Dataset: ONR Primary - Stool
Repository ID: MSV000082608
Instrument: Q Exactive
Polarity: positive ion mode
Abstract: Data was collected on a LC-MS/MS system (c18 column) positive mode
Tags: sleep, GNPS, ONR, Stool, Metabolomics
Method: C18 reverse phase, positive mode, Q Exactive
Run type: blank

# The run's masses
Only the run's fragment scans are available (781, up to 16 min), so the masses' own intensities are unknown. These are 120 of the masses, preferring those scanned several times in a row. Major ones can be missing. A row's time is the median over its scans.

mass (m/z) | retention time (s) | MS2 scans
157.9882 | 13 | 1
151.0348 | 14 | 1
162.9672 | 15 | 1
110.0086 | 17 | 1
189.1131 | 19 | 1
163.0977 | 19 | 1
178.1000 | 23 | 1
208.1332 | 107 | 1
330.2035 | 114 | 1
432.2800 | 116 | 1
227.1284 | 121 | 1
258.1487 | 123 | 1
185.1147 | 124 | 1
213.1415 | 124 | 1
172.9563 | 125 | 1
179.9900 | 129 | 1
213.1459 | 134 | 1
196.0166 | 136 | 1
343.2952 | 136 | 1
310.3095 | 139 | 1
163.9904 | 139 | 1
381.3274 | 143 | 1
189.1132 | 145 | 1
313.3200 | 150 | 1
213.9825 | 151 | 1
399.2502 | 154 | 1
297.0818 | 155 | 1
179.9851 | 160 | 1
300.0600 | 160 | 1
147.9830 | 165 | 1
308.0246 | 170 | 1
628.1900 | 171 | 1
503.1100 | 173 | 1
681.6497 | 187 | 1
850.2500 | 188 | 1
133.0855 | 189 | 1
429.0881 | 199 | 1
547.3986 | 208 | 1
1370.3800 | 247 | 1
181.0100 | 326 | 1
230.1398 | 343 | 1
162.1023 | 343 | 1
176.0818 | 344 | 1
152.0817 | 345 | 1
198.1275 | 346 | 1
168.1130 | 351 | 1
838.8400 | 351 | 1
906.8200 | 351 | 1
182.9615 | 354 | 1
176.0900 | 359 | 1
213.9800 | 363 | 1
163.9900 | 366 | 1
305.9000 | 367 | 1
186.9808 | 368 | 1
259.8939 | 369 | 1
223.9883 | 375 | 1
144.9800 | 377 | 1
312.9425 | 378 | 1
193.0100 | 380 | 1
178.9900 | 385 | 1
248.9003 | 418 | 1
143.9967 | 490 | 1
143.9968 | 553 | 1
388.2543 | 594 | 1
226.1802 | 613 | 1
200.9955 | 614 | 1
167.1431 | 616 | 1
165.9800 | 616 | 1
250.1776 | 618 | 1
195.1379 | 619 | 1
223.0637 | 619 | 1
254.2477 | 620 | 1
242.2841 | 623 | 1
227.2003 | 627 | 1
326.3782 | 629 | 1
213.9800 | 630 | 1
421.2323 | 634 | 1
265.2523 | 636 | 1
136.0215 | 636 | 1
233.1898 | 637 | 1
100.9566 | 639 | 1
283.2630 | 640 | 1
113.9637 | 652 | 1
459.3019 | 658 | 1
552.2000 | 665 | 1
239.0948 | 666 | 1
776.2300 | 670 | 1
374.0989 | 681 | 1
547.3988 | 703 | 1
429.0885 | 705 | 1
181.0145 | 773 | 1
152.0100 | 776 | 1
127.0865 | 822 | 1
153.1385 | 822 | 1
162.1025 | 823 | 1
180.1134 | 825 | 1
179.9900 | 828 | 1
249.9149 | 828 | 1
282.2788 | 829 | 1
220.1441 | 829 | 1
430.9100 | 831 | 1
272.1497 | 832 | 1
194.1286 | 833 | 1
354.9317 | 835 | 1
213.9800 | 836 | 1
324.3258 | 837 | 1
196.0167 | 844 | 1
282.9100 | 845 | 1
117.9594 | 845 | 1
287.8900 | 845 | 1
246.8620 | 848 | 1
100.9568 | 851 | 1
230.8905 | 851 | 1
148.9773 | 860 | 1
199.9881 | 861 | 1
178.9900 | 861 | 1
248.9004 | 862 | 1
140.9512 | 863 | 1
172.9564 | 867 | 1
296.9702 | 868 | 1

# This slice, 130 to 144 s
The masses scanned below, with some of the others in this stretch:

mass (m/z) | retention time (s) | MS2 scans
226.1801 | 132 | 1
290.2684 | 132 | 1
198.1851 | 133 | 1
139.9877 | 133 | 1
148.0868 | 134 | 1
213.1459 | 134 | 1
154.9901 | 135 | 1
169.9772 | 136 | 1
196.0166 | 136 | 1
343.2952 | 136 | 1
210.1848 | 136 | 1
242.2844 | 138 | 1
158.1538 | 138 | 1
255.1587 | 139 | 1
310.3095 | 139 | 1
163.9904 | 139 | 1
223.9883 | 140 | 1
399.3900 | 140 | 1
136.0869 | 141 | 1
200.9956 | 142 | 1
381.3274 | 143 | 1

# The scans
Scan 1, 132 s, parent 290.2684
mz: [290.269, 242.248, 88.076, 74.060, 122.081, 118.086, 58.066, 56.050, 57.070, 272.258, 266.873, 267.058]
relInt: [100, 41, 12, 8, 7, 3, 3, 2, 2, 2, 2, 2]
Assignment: Tentatively N,N-bis(2-hydroxyethyl)dodecan-1-amine oxide, CCCCCCCCCCCC[N+]([O-])(CCO)CCO or a related isomer (C16H35NO3, [M+H]+).
Assigned peaks:
  m/z 290.269 C16H36NO3+ precursor
  m/z 272.258 C16H34NO2+ (loss of H2O)
  m/z 242.248 C15H32NO+ (loss of CH4O2)
  m/z 122.081 C4H12NO3+
  m/z 118.086 C5H12NO2+
  m/z 88.076 C4H10NO+
  m/z 74.060 C3H8NO+
  m/z 58.066 C3H8N+
  m/z 57.070 C4H9+
  m/z 56.050 C3H6N+
Chance of each structure for C16H35NO3 [M+H]+:
  N,N-bis(2-hydroxyethyl)dodecan-1-amine oxide, CCCCCCCCCCCC[N+]([O-])(CCO)CCO: 30%
  other: 70%

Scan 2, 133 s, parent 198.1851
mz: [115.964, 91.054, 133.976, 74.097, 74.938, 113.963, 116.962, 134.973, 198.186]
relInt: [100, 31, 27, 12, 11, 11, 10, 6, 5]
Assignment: Ion formula probably C12H24NO+. This scan alone may not settle the call. Much of the strong signal is not assigned to this ion.

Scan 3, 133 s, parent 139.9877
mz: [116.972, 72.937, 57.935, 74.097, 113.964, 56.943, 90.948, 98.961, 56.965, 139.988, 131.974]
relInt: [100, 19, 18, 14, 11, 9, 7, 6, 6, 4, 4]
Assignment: Reads as inorganic or metal-containing ion.

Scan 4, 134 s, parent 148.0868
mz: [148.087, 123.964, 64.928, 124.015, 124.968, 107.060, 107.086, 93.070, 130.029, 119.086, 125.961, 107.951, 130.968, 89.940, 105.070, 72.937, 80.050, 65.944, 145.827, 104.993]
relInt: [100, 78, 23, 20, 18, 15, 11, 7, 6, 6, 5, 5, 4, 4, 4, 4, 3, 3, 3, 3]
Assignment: Ion formula probably C8H10N3+. The call may need more than this one scan. Much of the strong signal is not assigned to this ion.

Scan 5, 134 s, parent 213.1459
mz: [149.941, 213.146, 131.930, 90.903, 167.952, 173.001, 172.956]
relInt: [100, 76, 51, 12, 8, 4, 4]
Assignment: Reads as inorganic or metal-containing ion.

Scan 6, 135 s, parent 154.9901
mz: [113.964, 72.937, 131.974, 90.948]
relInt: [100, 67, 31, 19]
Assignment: Reads as inorganic or metal-containing ion.

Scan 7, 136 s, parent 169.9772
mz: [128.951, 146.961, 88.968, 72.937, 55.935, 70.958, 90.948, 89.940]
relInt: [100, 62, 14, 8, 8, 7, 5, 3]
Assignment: Reads as inorganic or metal-containing ion.

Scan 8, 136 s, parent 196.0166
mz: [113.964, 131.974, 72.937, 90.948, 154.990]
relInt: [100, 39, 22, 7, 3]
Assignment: Reads as inorganic or metal-containing ion.

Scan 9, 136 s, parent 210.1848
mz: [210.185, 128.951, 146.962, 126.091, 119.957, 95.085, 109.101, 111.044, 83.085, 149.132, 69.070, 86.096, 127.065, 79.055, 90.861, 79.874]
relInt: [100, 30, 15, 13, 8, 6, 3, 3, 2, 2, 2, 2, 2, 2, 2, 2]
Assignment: Reads as inorganic or metal-containing ion. This scan alone may not settle the call.

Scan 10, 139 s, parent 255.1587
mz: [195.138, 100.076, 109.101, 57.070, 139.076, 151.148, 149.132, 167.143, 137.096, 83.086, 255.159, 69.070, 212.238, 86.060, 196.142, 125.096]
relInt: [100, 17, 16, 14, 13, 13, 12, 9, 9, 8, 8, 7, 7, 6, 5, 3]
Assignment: Ion C14H23O4+, likely [M+H]+ of C14H22O4; structure open.
Assigned peaks:
  m/z 255.159 C14H23O4+ precursor
  m/z 195.138 C12H19O2+ (loss of C2H4O2)
  m/z 167.143 C11H19O+ (loss of C3H4O3)
  m/z 151.148 C11H19+
  m/z 149.132 C11H17+
  m/z 139.076 C8H11O2+
  m/z 137.096 C9H13O+
  m/z 109.101 C8H13+
  m/z 83.086 C6H11+
  m/z 69.070 C5H9+
  m/z 57.070 C4H9+

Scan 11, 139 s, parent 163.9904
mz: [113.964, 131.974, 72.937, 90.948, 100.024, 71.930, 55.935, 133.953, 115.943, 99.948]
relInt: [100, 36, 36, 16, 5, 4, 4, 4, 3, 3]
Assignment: Reads as inorganic or metal-containing ion.

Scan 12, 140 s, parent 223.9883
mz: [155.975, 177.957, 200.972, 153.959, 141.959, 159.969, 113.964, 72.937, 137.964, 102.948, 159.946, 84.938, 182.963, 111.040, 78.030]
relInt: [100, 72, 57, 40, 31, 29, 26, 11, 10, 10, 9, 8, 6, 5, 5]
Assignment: Reads as inorganic or metal-containing ion.

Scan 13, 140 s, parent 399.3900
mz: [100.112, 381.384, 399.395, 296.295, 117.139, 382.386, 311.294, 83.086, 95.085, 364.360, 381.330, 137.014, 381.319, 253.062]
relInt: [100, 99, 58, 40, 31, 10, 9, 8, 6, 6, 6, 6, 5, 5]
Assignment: No formula scored well. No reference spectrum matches.

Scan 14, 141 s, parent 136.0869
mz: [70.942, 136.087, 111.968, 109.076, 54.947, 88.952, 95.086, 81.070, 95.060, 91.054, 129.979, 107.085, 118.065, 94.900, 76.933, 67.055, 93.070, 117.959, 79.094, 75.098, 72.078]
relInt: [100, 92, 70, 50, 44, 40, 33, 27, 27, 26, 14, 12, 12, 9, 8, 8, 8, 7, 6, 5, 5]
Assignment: Ion formula C7H10N3+; adduct and structure open. This scan alone may not settle the call.

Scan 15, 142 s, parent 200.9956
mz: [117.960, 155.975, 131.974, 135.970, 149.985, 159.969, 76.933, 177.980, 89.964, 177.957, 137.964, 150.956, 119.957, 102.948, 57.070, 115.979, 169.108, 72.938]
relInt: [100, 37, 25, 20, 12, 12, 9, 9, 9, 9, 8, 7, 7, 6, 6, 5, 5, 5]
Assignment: Reads as inorganic or metal-containing ion.

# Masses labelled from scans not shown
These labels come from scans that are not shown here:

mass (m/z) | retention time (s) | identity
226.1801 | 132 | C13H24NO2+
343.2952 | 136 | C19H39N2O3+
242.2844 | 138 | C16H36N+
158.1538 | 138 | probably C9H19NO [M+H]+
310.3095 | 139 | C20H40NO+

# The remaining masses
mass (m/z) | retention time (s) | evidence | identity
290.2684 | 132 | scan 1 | tentatively N,N-bis(2-hydroxyethyl)dodecan-1-amine oxide or an isomer, C16H35NO3 [M+H]+, usually a lab contaminant
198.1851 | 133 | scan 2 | tentatively C12H24NO+ (the spectrum may be mixed)
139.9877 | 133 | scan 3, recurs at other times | probably an inorganic or metal-containing ion (perhaps background, or a peak's tail)
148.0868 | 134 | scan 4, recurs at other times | tentatively C8H10N3+ (the spectrum may be mixed) (perhaps background, or a peak's tail)
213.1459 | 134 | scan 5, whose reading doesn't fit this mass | no label
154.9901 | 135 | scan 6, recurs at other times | probably an inorganic or metal-containing ion (perhaps background, or a peak's tail)
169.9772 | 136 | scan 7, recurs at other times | probably an inorganic or metal-containing ion (perhaps background, or a peak's tail)
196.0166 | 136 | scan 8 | probably an inorganic or metal-containing ion
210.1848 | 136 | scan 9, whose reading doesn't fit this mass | no label
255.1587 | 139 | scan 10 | probably C14H22O4 [M+H]+
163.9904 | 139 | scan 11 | probably an inorganic or metal-containing ion
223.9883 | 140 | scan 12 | probably an inorganic or metal-containing ion
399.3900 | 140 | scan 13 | no label
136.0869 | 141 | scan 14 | probably C7H10N3+
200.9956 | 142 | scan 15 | probably an inorganic or metal-containing ion
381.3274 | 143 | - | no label